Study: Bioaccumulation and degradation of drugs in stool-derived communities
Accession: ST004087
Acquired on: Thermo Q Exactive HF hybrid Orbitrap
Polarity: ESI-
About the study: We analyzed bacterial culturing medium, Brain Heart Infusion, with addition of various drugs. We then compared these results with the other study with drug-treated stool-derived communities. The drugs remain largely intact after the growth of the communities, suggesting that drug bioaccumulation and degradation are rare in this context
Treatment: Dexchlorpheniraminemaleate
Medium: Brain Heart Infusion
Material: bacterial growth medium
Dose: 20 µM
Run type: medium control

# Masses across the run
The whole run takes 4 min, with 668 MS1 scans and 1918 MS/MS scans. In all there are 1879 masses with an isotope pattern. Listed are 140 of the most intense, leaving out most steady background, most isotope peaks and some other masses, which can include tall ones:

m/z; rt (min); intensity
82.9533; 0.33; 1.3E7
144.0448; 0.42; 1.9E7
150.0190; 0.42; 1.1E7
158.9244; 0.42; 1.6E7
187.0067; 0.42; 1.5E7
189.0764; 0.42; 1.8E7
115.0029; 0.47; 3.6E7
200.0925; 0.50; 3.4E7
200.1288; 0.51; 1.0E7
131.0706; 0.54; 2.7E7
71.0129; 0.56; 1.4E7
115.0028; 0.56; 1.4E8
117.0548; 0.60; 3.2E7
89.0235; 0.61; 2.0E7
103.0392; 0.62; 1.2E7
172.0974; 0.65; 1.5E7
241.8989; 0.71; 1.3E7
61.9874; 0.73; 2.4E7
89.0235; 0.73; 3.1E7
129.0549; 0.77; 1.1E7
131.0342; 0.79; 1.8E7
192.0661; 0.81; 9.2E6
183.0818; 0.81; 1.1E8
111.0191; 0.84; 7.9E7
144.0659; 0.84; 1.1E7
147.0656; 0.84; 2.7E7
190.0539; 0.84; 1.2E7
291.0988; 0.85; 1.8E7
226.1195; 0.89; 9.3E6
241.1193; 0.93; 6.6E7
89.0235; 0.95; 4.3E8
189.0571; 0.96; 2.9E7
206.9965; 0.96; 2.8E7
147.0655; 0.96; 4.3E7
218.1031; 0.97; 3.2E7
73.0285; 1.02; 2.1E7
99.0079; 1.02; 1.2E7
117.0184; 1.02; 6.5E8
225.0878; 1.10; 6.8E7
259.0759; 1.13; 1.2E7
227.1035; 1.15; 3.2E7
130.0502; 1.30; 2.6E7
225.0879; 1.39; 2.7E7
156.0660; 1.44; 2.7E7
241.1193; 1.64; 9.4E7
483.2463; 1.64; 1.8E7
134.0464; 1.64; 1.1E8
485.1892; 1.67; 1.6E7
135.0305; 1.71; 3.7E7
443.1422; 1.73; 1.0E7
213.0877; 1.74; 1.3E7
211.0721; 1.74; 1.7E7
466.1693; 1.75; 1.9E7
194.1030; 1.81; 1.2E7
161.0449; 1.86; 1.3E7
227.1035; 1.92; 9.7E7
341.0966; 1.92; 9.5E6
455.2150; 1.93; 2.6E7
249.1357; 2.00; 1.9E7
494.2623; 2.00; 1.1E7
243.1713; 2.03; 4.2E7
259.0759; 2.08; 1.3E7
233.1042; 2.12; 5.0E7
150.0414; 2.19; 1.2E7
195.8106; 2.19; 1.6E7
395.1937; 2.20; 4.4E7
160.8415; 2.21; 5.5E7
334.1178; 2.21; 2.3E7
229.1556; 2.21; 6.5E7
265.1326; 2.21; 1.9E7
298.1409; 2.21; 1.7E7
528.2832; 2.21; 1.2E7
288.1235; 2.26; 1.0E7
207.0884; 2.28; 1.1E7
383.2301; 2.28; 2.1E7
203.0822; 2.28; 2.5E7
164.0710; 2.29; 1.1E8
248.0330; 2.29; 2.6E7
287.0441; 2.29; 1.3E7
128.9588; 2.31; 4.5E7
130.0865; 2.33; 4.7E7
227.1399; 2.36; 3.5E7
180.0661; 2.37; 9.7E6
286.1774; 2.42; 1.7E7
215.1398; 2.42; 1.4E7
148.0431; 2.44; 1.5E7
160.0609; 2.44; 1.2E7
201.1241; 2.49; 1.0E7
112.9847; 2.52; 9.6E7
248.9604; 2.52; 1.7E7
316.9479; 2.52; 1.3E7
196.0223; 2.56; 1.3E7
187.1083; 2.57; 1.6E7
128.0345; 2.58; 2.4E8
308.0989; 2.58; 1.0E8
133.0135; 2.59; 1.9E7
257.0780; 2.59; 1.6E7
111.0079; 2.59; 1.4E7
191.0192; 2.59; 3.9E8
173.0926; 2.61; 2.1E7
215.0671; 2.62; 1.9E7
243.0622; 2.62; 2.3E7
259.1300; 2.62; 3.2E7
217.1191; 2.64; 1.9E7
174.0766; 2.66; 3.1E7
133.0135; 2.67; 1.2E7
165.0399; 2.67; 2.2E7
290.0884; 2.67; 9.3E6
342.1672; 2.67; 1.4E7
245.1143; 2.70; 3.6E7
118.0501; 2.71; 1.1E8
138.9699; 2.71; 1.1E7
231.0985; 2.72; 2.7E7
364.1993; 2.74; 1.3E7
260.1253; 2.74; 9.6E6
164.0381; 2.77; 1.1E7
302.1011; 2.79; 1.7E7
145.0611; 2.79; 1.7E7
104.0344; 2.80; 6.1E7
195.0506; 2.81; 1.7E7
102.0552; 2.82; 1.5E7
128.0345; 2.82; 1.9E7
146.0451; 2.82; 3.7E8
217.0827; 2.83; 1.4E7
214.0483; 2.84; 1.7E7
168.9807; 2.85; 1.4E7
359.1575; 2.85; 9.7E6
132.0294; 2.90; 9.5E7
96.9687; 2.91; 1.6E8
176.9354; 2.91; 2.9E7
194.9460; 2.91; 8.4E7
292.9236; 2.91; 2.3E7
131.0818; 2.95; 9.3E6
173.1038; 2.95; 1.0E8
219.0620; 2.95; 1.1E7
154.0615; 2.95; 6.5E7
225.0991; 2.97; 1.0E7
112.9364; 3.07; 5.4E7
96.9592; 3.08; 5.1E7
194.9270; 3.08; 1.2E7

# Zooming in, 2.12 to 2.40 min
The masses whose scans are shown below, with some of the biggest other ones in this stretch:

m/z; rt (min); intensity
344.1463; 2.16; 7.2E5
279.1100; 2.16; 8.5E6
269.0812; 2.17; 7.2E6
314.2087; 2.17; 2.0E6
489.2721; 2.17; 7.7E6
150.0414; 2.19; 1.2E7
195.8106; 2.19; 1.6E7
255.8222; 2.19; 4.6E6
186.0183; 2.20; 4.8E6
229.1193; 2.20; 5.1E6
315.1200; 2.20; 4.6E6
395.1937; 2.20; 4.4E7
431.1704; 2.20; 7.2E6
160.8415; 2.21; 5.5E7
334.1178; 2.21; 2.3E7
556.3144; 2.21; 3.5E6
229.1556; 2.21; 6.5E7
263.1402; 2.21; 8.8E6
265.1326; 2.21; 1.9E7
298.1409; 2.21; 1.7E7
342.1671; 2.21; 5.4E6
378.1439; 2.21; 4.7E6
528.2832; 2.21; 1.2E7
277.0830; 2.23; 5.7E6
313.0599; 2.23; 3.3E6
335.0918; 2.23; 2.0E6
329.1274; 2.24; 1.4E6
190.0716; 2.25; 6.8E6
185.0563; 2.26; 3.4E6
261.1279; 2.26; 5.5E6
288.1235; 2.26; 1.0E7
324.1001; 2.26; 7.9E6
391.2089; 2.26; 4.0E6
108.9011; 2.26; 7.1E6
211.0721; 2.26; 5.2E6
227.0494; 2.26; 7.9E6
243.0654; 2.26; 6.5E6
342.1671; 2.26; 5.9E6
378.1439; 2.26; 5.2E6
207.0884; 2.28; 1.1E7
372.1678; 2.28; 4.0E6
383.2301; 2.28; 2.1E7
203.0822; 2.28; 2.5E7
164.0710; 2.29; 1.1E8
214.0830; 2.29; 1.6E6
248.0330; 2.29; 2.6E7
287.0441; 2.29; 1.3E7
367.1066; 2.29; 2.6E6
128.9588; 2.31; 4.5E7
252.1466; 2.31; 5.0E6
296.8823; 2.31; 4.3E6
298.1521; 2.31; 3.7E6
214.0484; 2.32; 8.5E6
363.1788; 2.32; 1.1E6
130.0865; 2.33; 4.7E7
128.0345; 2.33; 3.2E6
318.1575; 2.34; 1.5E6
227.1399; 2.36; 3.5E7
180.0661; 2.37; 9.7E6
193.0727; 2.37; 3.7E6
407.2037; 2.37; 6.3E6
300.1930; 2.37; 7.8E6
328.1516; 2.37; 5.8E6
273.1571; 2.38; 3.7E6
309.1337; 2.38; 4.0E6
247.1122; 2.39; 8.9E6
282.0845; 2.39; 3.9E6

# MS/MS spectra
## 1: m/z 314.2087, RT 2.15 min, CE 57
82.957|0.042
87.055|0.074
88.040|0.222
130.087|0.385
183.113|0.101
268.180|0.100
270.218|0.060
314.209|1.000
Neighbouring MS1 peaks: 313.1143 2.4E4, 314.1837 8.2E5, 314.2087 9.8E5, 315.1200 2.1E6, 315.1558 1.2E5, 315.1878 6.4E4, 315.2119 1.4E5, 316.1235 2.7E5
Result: The ion is C15H28N3O4-.
Peaks:
87.055 C3H7N2O-
88.040 C3H6NO2-
130.087 C6H12NO2- loss of C9H16N2O2
183.113 C9H15N2O2- loss of C6H13NO2
270.218 C14H28N3O2- loss of CO2
314.209 C15H28N3O4- precursor

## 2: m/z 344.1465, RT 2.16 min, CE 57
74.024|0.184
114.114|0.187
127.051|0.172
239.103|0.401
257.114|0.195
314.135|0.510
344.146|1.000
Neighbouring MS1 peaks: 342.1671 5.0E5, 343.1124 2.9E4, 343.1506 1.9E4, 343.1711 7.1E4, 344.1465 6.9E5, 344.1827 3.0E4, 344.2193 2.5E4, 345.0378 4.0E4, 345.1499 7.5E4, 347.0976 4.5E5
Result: The ion is C14H22N3O7-. This ion alone may not settle the call.
Peaks:
74.024 C2H4NO2-
127.051 C5H7N2O2-
239.103 C11H15N2O4- loss of C3H7NO3
257.114 C11H17N2O5- loss of C3H5NO2
314.135 C13H20N3O6- loss of CH2O
344.146 C14H22N3O7- precursor

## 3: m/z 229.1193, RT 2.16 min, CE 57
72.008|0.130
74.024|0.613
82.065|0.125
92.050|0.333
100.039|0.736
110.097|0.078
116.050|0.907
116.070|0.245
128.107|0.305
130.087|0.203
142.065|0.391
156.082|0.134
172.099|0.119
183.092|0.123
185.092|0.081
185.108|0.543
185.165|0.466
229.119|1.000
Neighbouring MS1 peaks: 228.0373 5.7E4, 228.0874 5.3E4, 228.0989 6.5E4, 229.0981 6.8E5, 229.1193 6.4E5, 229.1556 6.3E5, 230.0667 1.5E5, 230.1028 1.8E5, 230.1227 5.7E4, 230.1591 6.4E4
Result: Likely formula C10H18N2O4 ([M-H]-, ion C10H17N2O4-). Class: Carboxylic acids and derivatives.
Peaks:
72.008 C2H2NO2- loss of C8H15NO2
74.024 C2H4NO2- loss of C8H13NO2
82.065 C5H8N- loss of C5H9NO4
92.050 C6H6N- loss of C4H11NO4
100.039 C4H6NO2- loss of C6H11NO2
110.097 C7H12N- loss of C3H5NO4
116.050 C8H6N-
116.070 C5H10NO2- loss of C5H7NO2
128.107 C7H14NO- loss of C3H3NO3
130.087 C6H12NO2- loss of C4H5NO2
185.092 C8H13N2O3- loss of C2H4O
229.119 C10H17N2O4- precursor

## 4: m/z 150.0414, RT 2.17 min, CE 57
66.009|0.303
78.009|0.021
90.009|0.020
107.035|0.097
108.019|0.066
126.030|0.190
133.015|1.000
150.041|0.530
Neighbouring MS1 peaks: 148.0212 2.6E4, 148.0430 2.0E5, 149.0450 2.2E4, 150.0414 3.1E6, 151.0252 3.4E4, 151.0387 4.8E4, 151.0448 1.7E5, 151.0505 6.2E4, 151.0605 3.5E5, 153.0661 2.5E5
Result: guanine, C5H5N5O, [M-H]-, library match (level 2). SMILES N=c1nc(O)c2nc[nH]c2[nH]1. Class: Imidazopyrimidines.
Peaks:
78.009 C3N3- loss of C2H4N2O
90.009 C4N3- loss of CH4N2O
107.035 C4H3N4- loss of HNCO
108.019 C4H2N3O- loss of CH2N2
150.041 C5H4N5O- precursor

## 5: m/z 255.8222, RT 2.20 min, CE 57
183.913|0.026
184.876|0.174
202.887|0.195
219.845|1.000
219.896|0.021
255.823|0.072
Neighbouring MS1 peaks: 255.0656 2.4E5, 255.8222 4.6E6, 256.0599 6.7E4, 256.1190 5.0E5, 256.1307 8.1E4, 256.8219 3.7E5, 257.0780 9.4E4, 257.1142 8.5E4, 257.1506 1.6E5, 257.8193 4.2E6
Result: Likely inorganic or metal-containing ion.

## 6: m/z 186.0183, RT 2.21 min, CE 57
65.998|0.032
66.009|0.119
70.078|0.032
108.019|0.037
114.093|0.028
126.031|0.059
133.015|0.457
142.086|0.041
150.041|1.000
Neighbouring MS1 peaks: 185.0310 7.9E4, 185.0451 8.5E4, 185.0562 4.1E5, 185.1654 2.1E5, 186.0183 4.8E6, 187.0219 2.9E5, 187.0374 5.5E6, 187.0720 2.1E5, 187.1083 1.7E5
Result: Elutes with scan 4, and together they fit one molecule, C5H5N5O, as [M-H]- there and [M+Cl]- here. Likely guanine, Nc1nc(O)c2[nH]cnc2n1 (C5H5N5O, [M+Cl]-).
Chance of each structure for C5H5N5O [M+Cl]-:
guanine, Nc1nc(O)c2[nH]cnc2n1, p=86%
other, p=14%
Peaks:
150.041 C5H4N5O- loss of HCl

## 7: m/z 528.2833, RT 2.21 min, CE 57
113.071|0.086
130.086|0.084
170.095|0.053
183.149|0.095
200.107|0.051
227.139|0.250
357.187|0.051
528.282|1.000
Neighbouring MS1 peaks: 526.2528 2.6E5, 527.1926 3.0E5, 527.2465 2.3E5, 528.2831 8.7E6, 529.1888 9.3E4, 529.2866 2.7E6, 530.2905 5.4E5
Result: Likely formula C27H39N5O6 ([M-H]-, ion C27H38N5O6-). Class: Polypeptides. A better scan would help confirm this.
Chance of each structure for C27H39N5O6 [M-H]-:
CC(C)CC(NC(=O)C1CCCN1C(=O)C(Cc1ccccc1)NC(=O)C1CCCN1C(=O)CN)C(=O)O, p=15%
CCC(C)C(NC(=O)C1CCCN1C(=O)C(Cc1ccccc1)NC(=O)C1CCCN1C(=O)CN)C(=O)O, p=8%
other, p=77%
Peaks:
113.071 C5H9N2O-
130.086 C6H12NO2-
170.095 C12H12N-
183.149 C10H19N2O-
200.107 C13H14NO-
227.139 C11H19N2O3-
528.282 C27H38N5O6- precursor

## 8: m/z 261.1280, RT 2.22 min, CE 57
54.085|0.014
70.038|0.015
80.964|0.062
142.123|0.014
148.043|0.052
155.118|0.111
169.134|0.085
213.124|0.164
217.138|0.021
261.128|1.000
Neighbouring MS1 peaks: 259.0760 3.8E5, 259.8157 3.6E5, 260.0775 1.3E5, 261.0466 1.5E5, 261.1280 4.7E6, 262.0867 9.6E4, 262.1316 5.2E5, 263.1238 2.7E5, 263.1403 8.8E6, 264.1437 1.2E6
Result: [M-H]- of C11H22N2O3S; a weak lead is Leu-met, CSCCC(NC(=O)C(N)CC(C)C)C(=O)O or something close to it. Class: Carboxylic acids and derivatives.
Chance of each structure for C11H22N2O3S [M-H]-:
H-Ile-Met-OH, CCC(C)C(N)C(=O)NC(CCSC)C(=O)O, p=18%
Leu-met, CSCCC(NC(=O)C(N)CC(C)C)C(=O)O, p=18%
other, p=64%
Peaks:
80.964 HO3S- loss of C11H20N2
142.123 C8H16NO- loss of C3H5NO2S
148.043 C5H10NO2S- loss of C6H11NO
155.118 C8H15N2O- loss of C3H6O2S
169.134 C9H17N2O- loss of C2H4O2S
213.124 C10H17N2O3- loss of CH4S
217.138 C10H21N2OS- loss of CO2
261.128 C11H21N2O3S- precursor

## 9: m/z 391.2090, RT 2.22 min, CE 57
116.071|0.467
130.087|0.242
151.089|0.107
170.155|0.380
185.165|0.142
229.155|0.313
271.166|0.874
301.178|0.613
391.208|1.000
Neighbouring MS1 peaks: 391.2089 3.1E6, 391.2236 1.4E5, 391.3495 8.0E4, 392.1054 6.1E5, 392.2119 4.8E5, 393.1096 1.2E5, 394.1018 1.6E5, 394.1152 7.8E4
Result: Neutral losses: C6H10O5 to 229.155.

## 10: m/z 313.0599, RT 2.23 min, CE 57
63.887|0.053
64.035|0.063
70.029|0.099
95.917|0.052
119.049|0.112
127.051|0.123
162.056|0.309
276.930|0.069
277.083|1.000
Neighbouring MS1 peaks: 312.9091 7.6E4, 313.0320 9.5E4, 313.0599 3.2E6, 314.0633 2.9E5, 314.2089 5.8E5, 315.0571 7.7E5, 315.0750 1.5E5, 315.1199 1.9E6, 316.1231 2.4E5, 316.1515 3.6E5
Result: Likely formula C13H14N2O5 ([M+Cl]-, ion C13H14ClN2O5-). Class: Carboxylic acids and derivatives. This ion alone may not settle the call.
Peaks:
70.029 C3H4NO-
119.049 C8H7O- loss of C5H7ClN2O4
127.051 C5H7N2O2- loss of C8H7ClO3
162.056 C9H8NO2- loss of C4H6ClNO3
277.083 C13H13N2O5- loss of HCl

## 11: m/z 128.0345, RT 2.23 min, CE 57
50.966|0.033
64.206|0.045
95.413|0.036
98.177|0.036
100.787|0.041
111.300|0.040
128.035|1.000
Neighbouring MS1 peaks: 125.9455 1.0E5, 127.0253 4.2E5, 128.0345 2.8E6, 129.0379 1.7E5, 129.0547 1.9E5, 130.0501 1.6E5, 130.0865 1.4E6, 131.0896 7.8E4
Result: The ion is C5H6NO3-. A better scan would help confirm this.

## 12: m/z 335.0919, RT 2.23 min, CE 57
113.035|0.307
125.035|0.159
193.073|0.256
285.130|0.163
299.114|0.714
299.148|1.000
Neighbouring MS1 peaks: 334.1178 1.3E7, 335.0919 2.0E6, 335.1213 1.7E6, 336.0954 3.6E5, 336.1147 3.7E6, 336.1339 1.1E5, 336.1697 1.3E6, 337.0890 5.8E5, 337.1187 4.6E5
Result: Tentative composition C15H16ClN4O3-.

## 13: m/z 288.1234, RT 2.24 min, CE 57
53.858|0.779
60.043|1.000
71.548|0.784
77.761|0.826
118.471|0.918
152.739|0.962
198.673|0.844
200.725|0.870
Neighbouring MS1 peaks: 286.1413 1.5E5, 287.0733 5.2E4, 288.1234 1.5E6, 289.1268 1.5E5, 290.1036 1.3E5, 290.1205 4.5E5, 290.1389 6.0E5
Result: The ion is C11H19ClN5O2-. This ion alone may not settle the call. Some main peaks are unassigned, so the spectrum may be mixed.

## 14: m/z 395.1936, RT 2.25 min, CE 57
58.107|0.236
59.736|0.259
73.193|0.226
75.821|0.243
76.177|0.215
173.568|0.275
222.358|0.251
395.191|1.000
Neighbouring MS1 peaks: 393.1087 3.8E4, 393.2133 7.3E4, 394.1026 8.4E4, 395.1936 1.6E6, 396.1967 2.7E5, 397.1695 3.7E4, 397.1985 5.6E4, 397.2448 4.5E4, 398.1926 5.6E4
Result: The ion is C18H27N4O6-. A better scan would help confirm this. Some main peaks are unassigned, so the spectrum may be mixed.

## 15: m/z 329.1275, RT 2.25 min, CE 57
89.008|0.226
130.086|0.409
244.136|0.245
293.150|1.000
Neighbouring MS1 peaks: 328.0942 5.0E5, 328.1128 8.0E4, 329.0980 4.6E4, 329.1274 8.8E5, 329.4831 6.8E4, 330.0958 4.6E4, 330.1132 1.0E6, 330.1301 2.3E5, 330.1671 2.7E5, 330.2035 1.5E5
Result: [M+Cl]- of C15H22N2O4; a weak lead is H-Tyr-Leu-OH, CC(C)CC(NC(=O)C(N)Cc1ccc(O)cc1)C(=O)O or something close to it. Class: Carboxylic acids and derivatives. This ion alone may not settle the call.
Peaks:
130.086 C6H12NO2- loss of C9H10ClNO2
293.150 C15H21N2O4- loss of HCl

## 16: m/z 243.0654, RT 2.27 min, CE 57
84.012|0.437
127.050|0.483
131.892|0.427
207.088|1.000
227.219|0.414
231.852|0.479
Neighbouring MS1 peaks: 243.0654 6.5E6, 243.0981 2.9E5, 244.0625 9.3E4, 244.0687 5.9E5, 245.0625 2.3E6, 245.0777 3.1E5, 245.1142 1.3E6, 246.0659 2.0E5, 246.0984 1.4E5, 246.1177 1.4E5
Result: The ion is C9H12ClN4O2-. This ion alone may not settle the call. Some main peaks are unassigned, so the spectrum may be mixed.

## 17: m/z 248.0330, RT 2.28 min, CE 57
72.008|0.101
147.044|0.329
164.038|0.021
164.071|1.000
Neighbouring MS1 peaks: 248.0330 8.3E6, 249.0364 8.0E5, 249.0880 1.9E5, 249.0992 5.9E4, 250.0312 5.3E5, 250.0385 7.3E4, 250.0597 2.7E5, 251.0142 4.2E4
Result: Tentative formulas, best first: C9H11ClNO5-, score 0.19.

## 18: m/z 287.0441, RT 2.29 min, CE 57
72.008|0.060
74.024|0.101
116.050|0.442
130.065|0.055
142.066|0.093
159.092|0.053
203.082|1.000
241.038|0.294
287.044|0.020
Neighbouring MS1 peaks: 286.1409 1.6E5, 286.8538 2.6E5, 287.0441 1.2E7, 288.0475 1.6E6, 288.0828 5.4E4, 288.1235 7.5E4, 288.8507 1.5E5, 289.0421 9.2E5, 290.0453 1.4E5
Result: Tentative formulas, best first: C11H12ClN2O5-, score 0.25. Neutral losses: CH2O2 to 241.038.

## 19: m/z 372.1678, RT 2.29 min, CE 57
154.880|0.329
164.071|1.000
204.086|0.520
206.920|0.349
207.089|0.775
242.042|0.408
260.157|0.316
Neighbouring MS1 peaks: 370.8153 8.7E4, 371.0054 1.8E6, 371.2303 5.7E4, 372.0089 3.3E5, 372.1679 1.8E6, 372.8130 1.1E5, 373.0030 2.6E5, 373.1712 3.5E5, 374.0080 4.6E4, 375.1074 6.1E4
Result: Tentative composition C15H28ClN3NaO4-. This ion alone may not settle the call.
Peaks:
164.071 C9H10NO2-
204.086 C6H16ClN3NaO- loss of C9H12O3
260.157 C9H23N3NaO4- loss of C6H5Cl

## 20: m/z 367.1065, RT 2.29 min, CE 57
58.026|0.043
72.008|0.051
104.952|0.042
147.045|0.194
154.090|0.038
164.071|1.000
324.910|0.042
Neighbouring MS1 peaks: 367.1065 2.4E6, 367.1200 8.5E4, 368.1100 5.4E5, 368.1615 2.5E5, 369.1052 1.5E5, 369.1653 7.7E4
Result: Tentative composition C17H19O9-. A better scan would help confirm this. Some main peaks are unassigned, so the spectrum may be mixed.

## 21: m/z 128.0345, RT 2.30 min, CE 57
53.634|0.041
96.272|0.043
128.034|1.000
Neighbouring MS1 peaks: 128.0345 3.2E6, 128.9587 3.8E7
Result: Tentative composition C5H6NO3-. A better scan would help confirm this.

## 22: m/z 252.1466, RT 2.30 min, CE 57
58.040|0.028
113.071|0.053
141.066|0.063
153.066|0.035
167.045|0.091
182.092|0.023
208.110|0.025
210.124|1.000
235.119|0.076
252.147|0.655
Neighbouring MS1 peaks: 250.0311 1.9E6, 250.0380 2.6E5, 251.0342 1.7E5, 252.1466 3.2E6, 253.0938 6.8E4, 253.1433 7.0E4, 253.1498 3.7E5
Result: [M-H]- of C11H19N5O2; a weak lead is Verpacamide A, NC(N)=NCCCC1NC(=O)C2CCCN2C1=O or something close to it. Class: Carboxylic acids and derivatives.
Peaks:
113.071 C5H9N2O- loss of C6H9N3O
141.066 C6H9N2O2- loss of C5H9N3
210.124 C10H16N3O2- loss of CH2N2
235.119 C11H15N4O2- loss of NH3
252.147 C11H18N5O2- precursor

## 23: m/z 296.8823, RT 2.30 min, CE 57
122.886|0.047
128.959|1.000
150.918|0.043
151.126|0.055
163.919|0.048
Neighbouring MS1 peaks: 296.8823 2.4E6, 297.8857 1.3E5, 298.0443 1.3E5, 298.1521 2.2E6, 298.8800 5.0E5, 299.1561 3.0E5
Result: Likely inorganic or metal-containing ion.

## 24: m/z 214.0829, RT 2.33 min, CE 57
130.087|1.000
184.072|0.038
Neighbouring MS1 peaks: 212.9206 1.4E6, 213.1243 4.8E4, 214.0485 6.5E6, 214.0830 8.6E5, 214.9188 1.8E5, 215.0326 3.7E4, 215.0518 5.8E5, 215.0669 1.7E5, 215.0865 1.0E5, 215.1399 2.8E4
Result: Tentative composition C8H12N3O4-. The spectrum may be mixed.
Peaks:
130.087 C6H12NO2- loss of C2N2O2

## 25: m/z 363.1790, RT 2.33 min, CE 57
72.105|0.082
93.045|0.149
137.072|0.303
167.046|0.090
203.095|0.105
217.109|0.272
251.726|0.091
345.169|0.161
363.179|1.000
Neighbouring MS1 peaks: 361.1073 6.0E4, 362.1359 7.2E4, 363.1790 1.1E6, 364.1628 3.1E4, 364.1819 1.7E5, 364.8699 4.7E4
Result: Tentative composition C16H23N6O4-.
Chance of each structure for C16H24N6O4 [M-H]-:
CC(C)C(NC(=O)C(Cc1cnc[nH]1)NC(=O)C1CCC(=O)N1)C(N)=O, p=24%
other, p=76%
Peaks:
93.045 C5H5N2-
137.072 C7H9N2O-
167.046 C7H7N2O3- loss of C9H16N4O
217.109 C11H13N4O- loss of C5H10N2O3
363.179 C16H23N6O4- precursor

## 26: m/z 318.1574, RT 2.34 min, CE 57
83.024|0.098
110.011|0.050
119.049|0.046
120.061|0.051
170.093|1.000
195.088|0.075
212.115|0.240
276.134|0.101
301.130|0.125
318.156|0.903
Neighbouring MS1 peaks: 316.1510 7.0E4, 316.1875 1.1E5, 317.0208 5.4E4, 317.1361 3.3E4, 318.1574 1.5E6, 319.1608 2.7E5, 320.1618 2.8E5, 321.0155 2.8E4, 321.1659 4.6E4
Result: Likely N=C(N)NCCCC1NC(=O)C(Cc2ccc(O)cc2)NC1=O or a close isomer (C15H21N5O3, [M-H]-). Class: Carboxylic acids and derivatives.
Peaks:
83.024 C3H3N2O-
119.049 C8H7O- loss of C7H13N5O2
170.093 C7H12N3O2- loss of C8H8N2O
195.088 C8H11N4O2- loss of C7H9NO
212.115 C8H14N5O2- loss of C7H6O
276.134 C14H18N3O3- loss of CH2N2
301.130 C15H17N4O3- loss of NH3
318.156 C15H20N5O3- precursor

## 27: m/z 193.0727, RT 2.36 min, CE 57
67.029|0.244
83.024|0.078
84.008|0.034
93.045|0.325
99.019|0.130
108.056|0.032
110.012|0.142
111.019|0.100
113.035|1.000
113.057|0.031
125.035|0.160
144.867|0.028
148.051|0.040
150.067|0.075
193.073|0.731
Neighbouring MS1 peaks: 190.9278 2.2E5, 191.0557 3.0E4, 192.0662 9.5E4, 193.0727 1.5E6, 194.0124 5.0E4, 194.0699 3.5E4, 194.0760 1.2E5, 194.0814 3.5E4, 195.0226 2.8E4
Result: [M-H]- of C8H10N4O2; a weak lead is Cyclo(-Gly-His), O=C1CNC(=O)C(Cc2cnc[nH]2)N1 or something close to it. Class: Carboxylic acids and derivatives.
Peaks:
67.029 C3H3N2- loss of C5H6N2O2
83.024 C3H3N2O- loss of C5H6N2O
93.045 C5H5N2- loss of C3H4N2O2
99.019 C3H3N2O2- loss of C5H6N2
111.019 C4H3N2O2- loss of C4H6N2
113.035 C4H5N2O2- loss of C4H4N2
125.035 C5H5N2O2- loss of C3H4N2
148.051 C7H6N3O- loss of CH3NO
150.067 C7H8N3O- loss of HNCO
193.073 C8H9N4O2- precursor

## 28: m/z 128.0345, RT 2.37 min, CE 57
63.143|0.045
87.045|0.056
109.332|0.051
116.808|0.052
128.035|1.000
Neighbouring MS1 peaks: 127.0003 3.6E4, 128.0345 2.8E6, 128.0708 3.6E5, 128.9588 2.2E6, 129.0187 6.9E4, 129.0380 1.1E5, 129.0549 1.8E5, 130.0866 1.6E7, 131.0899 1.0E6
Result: The ion is C5H6NO3-. Possibly formed in the source.

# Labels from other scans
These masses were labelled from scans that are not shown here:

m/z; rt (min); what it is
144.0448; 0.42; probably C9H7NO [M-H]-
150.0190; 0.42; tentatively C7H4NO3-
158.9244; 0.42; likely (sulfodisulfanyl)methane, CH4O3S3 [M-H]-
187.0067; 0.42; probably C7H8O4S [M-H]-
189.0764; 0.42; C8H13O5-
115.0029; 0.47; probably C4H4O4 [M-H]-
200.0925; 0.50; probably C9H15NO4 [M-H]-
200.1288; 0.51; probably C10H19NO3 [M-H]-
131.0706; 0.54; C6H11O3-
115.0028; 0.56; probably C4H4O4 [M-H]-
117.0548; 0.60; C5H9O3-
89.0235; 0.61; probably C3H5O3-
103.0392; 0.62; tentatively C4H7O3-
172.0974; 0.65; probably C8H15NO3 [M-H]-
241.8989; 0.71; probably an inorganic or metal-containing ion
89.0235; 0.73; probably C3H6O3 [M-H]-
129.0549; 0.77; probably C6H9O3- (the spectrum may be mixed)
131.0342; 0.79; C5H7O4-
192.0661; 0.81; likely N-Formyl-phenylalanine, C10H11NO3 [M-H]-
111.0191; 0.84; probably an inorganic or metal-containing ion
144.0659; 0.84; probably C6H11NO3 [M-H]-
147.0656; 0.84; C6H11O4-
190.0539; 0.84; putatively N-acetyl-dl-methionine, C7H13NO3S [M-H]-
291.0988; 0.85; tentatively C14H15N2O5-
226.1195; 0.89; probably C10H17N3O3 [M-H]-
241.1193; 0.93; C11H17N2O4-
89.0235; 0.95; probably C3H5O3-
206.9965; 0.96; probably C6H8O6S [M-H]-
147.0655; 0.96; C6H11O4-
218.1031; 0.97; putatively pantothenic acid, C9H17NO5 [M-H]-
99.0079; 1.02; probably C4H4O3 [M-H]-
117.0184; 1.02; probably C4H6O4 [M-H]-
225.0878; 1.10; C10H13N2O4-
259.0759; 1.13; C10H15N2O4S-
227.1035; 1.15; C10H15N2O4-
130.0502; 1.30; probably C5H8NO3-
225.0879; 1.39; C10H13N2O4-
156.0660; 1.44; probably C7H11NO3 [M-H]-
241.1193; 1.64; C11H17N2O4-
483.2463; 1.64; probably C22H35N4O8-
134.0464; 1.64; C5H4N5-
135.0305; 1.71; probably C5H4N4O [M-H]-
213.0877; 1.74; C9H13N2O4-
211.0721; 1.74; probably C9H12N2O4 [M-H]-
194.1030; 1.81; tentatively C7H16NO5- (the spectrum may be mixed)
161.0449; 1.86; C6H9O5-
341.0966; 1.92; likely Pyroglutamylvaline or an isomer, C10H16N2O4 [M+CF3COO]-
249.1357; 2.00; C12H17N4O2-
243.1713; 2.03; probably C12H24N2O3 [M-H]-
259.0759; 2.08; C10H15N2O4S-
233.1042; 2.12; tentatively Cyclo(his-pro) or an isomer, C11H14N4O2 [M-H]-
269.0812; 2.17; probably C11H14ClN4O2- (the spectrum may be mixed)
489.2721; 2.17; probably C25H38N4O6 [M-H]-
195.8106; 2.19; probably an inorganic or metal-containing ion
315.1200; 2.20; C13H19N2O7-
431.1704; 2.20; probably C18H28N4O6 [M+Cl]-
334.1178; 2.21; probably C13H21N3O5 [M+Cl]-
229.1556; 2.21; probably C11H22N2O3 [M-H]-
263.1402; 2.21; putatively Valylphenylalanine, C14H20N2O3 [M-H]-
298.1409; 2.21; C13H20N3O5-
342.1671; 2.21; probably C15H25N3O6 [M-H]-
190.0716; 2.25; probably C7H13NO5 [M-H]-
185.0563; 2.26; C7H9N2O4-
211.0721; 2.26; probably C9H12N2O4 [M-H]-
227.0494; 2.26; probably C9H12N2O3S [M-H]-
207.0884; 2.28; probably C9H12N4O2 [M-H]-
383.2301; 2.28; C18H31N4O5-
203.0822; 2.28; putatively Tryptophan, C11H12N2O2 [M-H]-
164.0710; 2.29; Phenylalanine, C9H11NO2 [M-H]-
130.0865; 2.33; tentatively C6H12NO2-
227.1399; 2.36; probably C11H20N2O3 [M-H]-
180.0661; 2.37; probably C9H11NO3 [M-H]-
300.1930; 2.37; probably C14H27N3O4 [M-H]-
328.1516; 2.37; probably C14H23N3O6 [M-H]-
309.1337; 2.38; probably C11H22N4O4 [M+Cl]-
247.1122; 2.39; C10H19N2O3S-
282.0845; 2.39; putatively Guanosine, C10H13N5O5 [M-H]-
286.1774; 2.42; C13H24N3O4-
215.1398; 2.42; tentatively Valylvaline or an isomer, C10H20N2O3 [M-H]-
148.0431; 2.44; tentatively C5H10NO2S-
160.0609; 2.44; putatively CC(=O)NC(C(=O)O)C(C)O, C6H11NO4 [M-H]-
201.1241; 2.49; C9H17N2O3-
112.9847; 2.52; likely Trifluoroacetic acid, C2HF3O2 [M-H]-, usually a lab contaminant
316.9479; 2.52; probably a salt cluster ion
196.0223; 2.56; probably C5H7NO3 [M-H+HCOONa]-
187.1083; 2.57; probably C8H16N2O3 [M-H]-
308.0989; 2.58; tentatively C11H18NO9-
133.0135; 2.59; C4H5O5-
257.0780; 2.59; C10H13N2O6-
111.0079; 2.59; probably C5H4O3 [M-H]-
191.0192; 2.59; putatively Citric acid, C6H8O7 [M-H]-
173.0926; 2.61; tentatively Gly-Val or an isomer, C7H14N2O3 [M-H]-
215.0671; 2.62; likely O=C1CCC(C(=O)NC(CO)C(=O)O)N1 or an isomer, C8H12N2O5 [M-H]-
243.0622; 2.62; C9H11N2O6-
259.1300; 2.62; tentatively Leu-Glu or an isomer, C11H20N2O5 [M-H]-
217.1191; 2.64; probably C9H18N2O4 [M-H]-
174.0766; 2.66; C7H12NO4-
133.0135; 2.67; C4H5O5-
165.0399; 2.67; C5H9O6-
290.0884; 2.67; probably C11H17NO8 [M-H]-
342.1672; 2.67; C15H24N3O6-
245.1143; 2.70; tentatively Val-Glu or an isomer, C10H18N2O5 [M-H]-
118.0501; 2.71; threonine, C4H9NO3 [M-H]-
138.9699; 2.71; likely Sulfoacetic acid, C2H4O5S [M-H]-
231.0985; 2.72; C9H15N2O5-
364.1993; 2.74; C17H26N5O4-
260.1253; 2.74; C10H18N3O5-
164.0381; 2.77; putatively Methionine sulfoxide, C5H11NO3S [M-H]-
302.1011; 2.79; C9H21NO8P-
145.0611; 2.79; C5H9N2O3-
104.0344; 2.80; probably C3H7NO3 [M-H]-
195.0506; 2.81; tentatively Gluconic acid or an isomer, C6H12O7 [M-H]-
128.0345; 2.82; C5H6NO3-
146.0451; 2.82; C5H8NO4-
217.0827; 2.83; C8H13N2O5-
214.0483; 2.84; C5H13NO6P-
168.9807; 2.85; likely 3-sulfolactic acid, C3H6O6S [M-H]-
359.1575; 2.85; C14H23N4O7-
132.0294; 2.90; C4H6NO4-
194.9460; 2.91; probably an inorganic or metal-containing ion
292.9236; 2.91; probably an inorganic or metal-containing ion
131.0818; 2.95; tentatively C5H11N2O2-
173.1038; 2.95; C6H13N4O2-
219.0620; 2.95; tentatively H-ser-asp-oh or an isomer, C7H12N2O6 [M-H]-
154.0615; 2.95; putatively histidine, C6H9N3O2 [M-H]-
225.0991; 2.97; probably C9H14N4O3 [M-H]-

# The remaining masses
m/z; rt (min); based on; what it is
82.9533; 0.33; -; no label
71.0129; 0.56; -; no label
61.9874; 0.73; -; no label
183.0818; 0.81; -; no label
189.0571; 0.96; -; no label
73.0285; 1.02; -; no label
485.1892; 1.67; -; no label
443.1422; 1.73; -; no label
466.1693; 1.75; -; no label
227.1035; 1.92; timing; probably [M-H]- of the molecule that gives 341.0966 (likely Pyroglutamylvaline or an isomer)
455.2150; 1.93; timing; probably [2M-H]- of the molecule that gives 341.0966 (likely Pyroglutamylvaline or an isomer)
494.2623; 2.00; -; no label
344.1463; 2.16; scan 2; probably C14H22N3O7-
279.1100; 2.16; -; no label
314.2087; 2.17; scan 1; C15H28N3O4-
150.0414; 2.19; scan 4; putatively guanine, C5H5N5O [M-H]-
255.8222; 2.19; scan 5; probably an inorganic or metal-containing ion
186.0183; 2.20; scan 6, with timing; probably [M+Cl]- of the molecule that gives 150.0414 (putatively guanine)
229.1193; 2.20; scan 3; probably C10H18N2O4 [M-H]-
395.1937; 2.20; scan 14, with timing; probably [M-H]- of the molecule that gives 431.1704 (C18H28N4O6)
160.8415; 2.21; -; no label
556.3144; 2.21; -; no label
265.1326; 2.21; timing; probably [M+Cl]- of the molecule that gives 229.1556 (C11H22N2O3)
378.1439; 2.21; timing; probably [M+Cl]- of the molecule that gives 342.1671 (C15H25N3O6)
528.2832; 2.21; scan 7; probably C27H39N5O6 [M-H]-
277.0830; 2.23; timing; probably [M-H]- of the molecule that gives 313.0599 (C13H14N2O5)
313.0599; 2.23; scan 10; probably C13H14N2O5 [M+Cl]-
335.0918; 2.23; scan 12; tentatively C15H16ClN4O3-
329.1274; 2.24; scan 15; tentatively H-Tyr-Leu-OH or an isomer, C15H22N2O4 [M+Cl]-
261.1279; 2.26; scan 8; tentatively Leu-met or an isomer, C11H22N2O3S [M-H]-
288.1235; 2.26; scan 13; probably C11H19ClN5O2- (the spectrum may be mixed)
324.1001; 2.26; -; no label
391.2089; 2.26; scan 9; no label
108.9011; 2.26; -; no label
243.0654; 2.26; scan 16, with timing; probably [M+Cl]- of the molecule that gives 207.0884 (C9H12N4O2)
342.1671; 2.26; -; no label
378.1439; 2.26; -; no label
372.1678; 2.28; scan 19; tentatively C15H28ClN3NaO4-
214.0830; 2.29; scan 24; tentatively C8H12N3O4- (the spectrum may be mixed)
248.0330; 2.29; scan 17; no label
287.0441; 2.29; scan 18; no label
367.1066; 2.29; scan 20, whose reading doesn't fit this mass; no label
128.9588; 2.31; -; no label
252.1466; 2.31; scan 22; tentatively Verpacamide A or an isomer, C11H19N5O2 [M-H]-
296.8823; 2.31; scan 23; probably an inorganic or metal-containing ion
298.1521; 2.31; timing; probably [M+HCOO]- of the molecule that gives 252.1466 (tentatively Verpacamide A or an isomer)
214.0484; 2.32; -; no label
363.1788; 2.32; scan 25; tentatively C16H23N6O4-
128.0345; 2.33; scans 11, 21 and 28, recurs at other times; probably C5H6NO3- (perhaps background, or a peak's tail)
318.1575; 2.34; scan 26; likely N=C(N)NCCCC1NC(=O)C(Cc2ccc(O)cc2)NC1=O or an isomer, C15H21N5O3 [M-H]-
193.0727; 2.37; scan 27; tentatively Cyclo(-Gly-His) or an isomer, C8H10N4O2 [M-H]-
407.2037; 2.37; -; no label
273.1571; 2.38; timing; probably [M-H]- of the molecule that gives 309.1337 (C11H22N4O4)
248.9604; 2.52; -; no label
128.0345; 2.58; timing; probably [M-H]- of the molecule that gives 196.0223 (C5H7NO3)
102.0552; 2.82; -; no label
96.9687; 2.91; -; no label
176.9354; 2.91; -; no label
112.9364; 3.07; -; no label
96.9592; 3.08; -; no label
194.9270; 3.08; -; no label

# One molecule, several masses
- At 1.92 min, 3 masses probably come from one molecule, likely Pyroglutamylvaline or an isomer (C10H16N2O4): 341.0966 [M+CF3COO]-, 227.1035 [M-H]- and 455.2150 [2M-H]-.
- At 2.19 min, 2 masses probably come from one molecule, putatively guanine (C5H5N5O): 150.0414 [M-H]- and 186.0183 [M+Cl]-.
- At 2.20 min, 2 masses probably come from one molecule, C18H28N4O6: 431.1704 [M+Cl]- and 395.1937 [M-H]-.
- At 2.21 min, 2 masses probably come from one molecule, C11H22N2O3: 229.1556 [M-H]- and 265.1326 [M+Cl]-.
- At 2.21 min, 2 masses probably come from one molecule, C15H25N3O6: 342.1671 [M-H]- and 378.1439 [M+Cl]-.
- At 2.23 min, 2 masses probably come from one molecule, C13H14N2O5: 313.0599 [M+Cl]- and 277.0830 [M-H]-.
- At 2.28 min, 2 masses probably come from one molecule, C9H12N4O2: 207.0884 [M-H]- and 243.0654 [M+Cl]-.
- At 2.31 min, 2 masses probably come from one molecule, tentatively Verpacamide A or an isomer (C11H19N5O2): 252.1466 [M-H]- and 298.1521 [M+HCOO]-.
- At 2.38 min, 2 masses probably come from one molecule, C11H22N4O4: 309.1337 [M+Cl]- and 273.1571 [M-H]-.
- At 2.56 min, 2 masses probably come from one molecule, C5H7NO3: 196.0223 [M-H+HCOONa]- and 128.0345 [M-H]-.